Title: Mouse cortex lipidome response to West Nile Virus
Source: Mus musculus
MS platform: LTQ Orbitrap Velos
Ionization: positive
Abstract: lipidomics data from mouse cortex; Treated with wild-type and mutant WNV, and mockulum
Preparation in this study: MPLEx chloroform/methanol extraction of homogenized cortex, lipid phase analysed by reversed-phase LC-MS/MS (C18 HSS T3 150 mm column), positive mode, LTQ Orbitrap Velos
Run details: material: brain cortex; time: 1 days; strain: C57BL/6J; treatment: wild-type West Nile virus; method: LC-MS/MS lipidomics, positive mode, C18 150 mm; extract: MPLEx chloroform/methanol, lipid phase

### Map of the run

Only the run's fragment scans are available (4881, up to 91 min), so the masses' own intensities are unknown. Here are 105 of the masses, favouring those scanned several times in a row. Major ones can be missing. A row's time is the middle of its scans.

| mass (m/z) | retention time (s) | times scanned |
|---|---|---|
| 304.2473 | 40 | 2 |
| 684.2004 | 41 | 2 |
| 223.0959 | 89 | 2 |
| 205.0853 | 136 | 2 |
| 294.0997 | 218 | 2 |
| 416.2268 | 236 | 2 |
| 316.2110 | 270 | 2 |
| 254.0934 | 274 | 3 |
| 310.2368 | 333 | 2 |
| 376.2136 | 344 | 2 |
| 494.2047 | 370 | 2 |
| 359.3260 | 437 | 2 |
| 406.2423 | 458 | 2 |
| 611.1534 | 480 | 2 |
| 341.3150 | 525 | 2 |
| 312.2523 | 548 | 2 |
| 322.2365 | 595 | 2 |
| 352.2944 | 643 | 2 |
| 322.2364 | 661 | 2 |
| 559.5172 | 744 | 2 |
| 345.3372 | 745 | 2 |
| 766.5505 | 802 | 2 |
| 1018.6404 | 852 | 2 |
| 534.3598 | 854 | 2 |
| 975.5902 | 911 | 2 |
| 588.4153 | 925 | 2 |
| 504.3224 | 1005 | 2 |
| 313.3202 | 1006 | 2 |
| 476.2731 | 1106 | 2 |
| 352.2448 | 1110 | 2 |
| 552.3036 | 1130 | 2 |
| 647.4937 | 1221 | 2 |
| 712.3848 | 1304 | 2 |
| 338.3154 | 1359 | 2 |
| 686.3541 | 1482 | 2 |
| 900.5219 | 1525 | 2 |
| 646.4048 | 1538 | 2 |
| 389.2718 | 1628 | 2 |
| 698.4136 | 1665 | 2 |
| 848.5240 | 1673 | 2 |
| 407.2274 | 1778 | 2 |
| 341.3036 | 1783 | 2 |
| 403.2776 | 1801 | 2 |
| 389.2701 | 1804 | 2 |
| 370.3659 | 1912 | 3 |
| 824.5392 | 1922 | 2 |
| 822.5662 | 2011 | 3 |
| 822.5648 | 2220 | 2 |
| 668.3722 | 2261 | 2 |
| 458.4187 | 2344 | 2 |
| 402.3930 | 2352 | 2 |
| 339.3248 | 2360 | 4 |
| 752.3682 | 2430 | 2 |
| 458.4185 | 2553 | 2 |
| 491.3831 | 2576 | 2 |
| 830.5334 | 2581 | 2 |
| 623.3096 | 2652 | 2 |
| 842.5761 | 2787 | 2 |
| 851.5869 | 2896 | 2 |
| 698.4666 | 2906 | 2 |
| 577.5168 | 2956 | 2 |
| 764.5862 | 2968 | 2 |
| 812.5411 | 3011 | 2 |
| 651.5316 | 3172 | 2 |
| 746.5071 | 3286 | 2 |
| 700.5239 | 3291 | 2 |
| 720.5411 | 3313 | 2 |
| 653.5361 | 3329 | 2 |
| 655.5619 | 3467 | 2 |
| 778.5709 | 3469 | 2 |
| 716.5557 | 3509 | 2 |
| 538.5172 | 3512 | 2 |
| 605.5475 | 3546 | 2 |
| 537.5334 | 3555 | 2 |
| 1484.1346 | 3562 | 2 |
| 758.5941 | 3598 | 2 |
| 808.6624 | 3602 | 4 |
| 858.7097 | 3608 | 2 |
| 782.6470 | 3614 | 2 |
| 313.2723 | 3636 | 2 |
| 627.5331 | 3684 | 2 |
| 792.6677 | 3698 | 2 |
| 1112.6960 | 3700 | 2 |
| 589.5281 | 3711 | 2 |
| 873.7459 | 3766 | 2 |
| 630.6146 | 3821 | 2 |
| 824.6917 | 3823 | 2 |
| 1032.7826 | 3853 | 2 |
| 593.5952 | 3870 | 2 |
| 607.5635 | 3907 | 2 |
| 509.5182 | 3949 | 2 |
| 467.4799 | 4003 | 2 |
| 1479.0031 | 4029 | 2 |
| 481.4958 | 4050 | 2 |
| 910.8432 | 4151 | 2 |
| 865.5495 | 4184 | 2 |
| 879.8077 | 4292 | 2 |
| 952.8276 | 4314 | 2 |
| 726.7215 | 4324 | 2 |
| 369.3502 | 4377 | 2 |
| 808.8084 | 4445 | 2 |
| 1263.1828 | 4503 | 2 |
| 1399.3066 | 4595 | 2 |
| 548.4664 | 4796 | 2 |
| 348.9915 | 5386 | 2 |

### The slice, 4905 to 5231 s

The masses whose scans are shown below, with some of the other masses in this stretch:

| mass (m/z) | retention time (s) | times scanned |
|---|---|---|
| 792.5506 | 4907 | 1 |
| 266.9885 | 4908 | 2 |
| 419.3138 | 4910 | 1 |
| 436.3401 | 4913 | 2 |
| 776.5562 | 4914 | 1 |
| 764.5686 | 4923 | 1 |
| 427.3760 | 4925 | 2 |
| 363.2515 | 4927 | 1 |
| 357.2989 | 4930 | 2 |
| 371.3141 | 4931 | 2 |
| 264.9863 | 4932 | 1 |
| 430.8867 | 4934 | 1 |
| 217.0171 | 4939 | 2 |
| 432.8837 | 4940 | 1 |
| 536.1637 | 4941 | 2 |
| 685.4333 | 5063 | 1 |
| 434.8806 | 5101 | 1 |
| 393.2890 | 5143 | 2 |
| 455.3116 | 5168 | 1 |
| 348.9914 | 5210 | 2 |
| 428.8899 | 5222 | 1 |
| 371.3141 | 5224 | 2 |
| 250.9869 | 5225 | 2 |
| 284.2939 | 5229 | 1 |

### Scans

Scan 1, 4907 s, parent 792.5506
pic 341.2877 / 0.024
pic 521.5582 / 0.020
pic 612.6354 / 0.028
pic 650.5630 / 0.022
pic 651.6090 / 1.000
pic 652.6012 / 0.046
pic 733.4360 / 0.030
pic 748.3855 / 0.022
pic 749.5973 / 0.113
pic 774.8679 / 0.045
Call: Best ion formula, uncertain: C45H79NO8P+. Some main peaks are unassigned, so the spectrum may be mixed.

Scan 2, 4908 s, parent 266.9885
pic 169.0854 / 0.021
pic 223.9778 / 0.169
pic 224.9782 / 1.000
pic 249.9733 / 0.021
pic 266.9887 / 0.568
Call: Reads as inorganic or metal-containing ion.

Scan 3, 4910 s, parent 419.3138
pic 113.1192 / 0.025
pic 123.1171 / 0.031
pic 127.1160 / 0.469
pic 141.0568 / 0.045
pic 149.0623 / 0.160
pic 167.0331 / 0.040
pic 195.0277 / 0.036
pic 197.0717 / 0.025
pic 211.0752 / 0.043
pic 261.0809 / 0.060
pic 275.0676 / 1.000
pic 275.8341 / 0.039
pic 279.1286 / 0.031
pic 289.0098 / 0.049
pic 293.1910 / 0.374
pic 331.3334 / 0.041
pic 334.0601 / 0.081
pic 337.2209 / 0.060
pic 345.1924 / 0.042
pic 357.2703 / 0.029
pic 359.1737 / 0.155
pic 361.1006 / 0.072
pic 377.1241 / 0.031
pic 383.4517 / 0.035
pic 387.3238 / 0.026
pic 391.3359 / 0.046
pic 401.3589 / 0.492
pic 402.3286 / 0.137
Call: Best ion formula, uncertain: C26H43O4+. Some main peaks are unassigned, so the spectrum may be mixed.

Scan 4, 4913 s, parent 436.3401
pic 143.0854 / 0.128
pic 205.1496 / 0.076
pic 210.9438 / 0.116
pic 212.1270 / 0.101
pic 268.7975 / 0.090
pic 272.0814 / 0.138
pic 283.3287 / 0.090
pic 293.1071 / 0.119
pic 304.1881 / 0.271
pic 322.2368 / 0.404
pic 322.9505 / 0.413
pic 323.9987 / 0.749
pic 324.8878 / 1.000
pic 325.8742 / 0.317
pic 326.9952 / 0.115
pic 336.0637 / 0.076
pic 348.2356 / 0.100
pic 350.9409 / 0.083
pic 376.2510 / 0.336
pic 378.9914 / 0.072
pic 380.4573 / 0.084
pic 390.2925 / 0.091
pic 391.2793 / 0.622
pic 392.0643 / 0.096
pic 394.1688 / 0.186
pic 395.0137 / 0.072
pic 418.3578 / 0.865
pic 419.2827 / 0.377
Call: Best ion formula, uncertain: C26H46NO4+. Some main peaks are unassigned, so the spectrum may be mixed.

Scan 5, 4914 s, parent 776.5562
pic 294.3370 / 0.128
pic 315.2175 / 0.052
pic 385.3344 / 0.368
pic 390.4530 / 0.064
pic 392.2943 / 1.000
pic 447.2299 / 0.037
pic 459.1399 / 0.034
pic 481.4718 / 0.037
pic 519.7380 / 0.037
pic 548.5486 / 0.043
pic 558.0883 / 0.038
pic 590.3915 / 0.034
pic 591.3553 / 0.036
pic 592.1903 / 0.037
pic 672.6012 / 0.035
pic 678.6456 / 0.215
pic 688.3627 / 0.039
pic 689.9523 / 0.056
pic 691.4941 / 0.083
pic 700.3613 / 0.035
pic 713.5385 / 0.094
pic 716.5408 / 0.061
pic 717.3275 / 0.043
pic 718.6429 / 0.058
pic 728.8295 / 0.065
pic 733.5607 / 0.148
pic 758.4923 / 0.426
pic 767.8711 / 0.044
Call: Best ion formula, uncertain: C45H79NO7P+. Likely class: Glycerophospholipids.
Assigned peaks:
  385.3344 C26H43NO+•
  392.2943 C27H38NO+

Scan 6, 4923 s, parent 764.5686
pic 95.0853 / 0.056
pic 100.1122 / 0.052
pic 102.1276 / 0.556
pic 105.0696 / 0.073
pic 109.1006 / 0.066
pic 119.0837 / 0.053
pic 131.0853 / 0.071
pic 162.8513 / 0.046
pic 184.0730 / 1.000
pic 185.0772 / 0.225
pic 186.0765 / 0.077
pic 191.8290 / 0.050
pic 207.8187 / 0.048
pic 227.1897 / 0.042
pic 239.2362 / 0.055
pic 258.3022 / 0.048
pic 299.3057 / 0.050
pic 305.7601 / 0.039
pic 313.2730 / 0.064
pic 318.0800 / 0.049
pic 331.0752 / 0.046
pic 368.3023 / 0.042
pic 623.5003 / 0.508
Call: By mass alone: 131.0853 C10H11+, 109.1006 C8H13+, 105.0696 C8H9+, 102.1276 C6H16N+, 100.1122 C6H14N+, 95.0853 C7H11+.

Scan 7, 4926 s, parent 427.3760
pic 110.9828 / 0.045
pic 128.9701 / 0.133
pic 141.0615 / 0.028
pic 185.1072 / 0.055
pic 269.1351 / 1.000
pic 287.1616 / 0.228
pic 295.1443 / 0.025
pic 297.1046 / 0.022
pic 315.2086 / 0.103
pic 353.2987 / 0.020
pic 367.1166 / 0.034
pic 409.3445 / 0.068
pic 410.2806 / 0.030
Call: The ion is C26H51O4+. A better scan would help confirm this. Some main peaks are unassigned, so the spectrum may be mixed.

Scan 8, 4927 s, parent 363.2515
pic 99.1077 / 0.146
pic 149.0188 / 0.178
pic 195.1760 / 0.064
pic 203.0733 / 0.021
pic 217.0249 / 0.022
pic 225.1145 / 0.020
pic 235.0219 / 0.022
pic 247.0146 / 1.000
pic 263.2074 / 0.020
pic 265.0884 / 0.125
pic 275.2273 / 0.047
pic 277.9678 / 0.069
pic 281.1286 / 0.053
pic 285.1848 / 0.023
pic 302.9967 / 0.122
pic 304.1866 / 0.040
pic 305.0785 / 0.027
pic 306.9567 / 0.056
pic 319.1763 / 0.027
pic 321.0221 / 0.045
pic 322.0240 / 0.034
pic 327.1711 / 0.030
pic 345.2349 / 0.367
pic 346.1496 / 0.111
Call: Best ion formula, uncertain: C22H35O4+. A better scan would help confirm this. Some main peaks are unassigned, so the spectrum may be mixed.

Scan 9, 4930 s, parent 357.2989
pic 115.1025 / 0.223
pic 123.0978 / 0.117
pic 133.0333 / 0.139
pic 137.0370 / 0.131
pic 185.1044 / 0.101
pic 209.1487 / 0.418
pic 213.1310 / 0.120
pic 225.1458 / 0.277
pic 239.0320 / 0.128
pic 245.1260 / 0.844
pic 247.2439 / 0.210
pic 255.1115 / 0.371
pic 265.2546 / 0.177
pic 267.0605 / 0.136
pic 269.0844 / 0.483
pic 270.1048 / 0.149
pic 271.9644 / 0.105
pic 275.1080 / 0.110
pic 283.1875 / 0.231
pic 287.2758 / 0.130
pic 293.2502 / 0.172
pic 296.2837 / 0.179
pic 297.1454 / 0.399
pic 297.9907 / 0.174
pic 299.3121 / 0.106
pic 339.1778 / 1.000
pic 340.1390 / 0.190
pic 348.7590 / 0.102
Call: Best ion formula, uncertain: C21H41O4+. A better scan would help confirm this. Some main peaks are unassigned, so the spectrum may be mixed.

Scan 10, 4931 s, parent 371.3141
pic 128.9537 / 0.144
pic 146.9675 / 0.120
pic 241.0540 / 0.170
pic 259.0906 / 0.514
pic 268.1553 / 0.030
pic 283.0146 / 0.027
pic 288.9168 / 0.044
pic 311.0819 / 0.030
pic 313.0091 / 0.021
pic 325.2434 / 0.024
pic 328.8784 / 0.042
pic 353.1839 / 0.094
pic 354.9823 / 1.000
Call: The ion is C22H43O4+. A better scan would help confirm this. Some main peaks are unassigned, so the spectrum may be mixed.

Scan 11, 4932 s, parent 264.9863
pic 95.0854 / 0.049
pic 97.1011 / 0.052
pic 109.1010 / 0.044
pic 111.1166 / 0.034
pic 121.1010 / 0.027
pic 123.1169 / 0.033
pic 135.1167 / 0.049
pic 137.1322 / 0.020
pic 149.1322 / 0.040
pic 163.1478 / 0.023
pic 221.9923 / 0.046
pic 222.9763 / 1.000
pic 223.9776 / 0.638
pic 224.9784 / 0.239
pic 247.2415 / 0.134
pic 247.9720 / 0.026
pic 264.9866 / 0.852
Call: Precursor loses C2H2O to 222.9763.

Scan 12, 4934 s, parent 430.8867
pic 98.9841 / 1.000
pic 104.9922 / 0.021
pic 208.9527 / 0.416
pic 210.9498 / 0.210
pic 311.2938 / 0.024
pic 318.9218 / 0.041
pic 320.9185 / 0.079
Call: Reads as inorganic or metal-containing ion.

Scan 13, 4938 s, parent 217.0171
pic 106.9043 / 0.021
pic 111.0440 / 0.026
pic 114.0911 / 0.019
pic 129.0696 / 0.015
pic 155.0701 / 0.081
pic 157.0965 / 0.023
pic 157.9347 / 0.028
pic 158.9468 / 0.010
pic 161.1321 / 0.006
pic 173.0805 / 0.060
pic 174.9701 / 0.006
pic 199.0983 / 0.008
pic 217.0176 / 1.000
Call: By mass alone: 111.0440 C6H7O2+.

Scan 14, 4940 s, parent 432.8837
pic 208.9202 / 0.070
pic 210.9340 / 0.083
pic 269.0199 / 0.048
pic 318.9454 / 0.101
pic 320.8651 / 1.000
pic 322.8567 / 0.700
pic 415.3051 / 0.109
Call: Reads as inorganic or metal-containing ion.

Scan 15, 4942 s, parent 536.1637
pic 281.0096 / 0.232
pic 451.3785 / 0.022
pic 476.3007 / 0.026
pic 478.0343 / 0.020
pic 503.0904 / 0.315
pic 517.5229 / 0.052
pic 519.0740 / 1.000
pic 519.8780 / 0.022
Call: Reads as siloxane background ion. A better scan would help confirm this.

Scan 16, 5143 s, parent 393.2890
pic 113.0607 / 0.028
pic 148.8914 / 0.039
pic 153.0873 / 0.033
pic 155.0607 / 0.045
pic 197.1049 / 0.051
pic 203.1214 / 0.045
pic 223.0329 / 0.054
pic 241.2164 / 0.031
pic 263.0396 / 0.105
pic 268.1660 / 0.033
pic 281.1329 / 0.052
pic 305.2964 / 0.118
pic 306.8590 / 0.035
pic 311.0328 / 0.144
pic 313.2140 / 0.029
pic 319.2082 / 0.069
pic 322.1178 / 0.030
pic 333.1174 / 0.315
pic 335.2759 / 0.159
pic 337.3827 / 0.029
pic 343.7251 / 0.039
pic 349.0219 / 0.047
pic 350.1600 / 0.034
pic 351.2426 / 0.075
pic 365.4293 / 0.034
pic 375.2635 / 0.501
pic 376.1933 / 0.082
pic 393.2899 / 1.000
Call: Precursor loses C3H6 to 351.2426. By mass alone: 155.0607 C10H7N2+.

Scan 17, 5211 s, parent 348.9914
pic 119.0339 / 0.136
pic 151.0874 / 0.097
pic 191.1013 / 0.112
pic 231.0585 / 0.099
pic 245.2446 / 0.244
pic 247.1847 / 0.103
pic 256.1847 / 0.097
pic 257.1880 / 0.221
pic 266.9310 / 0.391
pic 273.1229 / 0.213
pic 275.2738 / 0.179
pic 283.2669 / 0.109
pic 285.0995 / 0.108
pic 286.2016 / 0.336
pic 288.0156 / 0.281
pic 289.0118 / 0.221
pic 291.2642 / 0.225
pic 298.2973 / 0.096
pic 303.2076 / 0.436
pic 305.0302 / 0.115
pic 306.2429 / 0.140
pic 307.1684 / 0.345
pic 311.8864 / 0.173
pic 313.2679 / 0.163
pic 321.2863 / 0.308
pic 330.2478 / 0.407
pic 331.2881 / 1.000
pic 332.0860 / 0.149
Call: By mass alone: 119.0339 C4H7O4+.

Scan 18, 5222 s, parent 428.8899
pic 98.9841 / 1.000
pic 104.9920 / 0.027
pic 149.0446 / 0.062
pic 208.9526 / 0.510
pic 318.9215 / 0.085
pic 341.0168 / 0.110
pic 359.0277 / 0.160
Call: Likely Tris(1,3-dichloro-2-propyl) phosphate, O=P(OC(CCl)CCl)(OC(CCl)CCl)OC(CCl)CCl or a close isomer (C9H15Cl6O4P, [M+H]+). Likely class: Organic phosphoric acids and derivatives.
Candidates for C9H15Cl6O4P [M+H]+, with the chance of each:
  Tris(1,3-dichloro-2-propyl) phosphate, O=P(OC(CCl)CCl)(OC(CCl)CCl)OC(CCl)CCl, p=49%
  something else, p=51%
Assigned peaks:
  208.9526 C3H8Cl2O4P+

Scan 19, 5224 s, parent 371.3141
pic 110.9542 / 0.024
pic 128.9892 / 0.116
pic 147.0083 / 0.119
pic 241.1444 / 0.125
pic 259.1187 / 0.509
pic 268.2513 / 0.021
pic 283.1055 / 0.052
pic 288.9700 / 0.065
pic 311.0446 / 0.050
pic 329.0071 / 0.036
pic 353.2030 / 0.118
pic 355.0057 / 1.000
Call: The ion is C22H43O4+. A better scan would help confirm this. Some main peaks are unassigned, so the spectrum may be mixed.

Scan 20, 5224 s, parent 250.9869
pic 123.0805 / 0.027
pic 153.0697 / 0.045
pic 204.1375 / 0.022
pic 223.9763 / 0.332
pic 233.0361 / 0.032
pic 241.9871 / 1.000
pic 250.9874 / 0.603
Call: Reads as inorganic or metal-containing ion.

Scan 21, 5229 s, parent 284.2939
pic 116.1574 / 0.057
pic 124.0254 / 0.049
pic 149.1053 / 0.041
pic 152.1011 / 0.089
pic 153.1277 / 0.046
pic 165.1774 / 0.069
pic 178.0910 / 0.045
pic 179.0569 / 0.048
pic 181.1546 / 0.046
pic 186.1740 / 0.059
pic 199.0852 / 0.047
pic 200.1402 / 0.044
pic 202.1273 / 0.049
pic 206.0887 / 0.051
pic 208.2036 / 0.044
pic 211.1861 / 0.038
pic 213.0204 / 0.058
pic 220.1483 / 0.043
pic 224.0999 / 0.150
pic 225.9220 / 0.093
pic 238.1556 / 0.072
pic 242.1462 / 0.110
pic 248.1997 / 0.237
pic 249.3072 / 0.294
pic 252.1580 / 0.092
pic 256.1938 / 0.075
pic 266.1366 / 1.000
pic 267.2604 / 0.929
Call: Best ion formula, uncertain: C18H38NO+. Some main peaks are unassigned, so the spectrum may be mixed.

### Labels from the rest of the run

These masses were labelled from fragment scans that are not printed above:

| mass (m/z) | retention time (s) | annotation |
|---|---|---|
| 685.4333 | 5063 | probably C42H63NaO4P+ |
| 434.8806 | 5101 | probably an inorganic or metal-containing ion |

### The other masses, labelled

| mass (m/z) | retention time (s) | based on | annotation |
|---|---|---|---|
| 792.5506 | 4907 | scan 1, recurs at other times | tentatively C45H79NO8P+ (the spectrum may be mixed) (perhaps background, or a peak's tail) |
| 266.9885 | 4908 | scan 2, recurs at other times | probably an inorganic or metal-containing ion (perhaps background, or a peak's tail) |
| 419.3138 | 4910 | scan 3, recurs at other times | tentatively C26H43O4+ (the spectrum may be mixed) (perhaps background, or a peak's tail) |
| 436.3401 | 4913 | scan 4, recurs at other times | tentatively C26H46NO4+ (the spectrum may be mixed) (perhaps background, or a peak's tail) |
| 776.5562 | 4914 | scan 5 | tentatively C45H79NO7P+ |
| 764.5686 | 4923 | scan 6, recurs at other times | unassigned (perhaps background, or a peak's tail) |
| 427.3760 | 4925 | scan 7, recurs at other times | probably C26H51O4+ (the spectrum may be mixed) (perhaps background, or a peak's tail) |
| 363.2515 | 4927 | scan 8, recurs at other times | tentatively C22H35O4+ (the spectrum may be mixed) (perhaps background, or a peak's tail) |
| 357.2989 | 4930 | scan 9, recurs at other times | tentatively C21H41O4+ (the spectrum may be mixed) (perhaps background, or a peak's tail) |
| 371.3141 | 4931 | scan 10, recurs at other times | probably C22H43O4+ (the spectrum may be mixed) (perhaps background, or a peak's tail) |
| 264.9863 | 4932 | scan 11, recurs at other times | unassigned (perhaps background, or a peak's tail) |
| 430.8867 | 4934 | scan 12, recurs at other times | probably an inorganic or metal-containing ion (perhaps background, or a peak's tail) |
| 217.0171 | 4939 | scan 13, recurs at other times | unassigned (perhaps background, or a peak's tail) |
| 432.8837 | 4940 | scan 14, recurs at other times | probably an inorganic or metal-containing ion (perhaps background, or a peak's tail) |
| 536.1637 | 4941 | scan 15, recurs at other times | probably a siloxane background ion (perhaps background, or a peak's tail) |
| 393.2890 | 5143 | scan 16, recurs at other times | unassigned (perhaps background, or a peak's tail) |
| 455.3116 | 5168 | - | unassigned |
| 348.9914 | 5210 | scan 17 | unassigned |
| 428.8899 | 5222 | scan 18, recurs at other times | likely Tris(1,3-dichloro-2-propyl) phosphate or an isomer, C9H15Cl6O4P [M+H]+, usually a lab contaminant (perhaps background, or a peak's tail) |
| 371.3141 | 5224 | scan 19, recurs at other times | probably C22H43O4+ (the spectrum may be mixed) (perhaps background, or a peak's tail) |
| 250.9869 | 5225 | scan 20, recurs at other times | probably an inorganic or metal-containing ion (perhaps background, or a peak's tail) |
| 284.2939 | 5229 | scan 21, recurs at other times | tentatively C18H38NO+ (the spectrum may be mixed) (perhaps background, or a peak's tail) |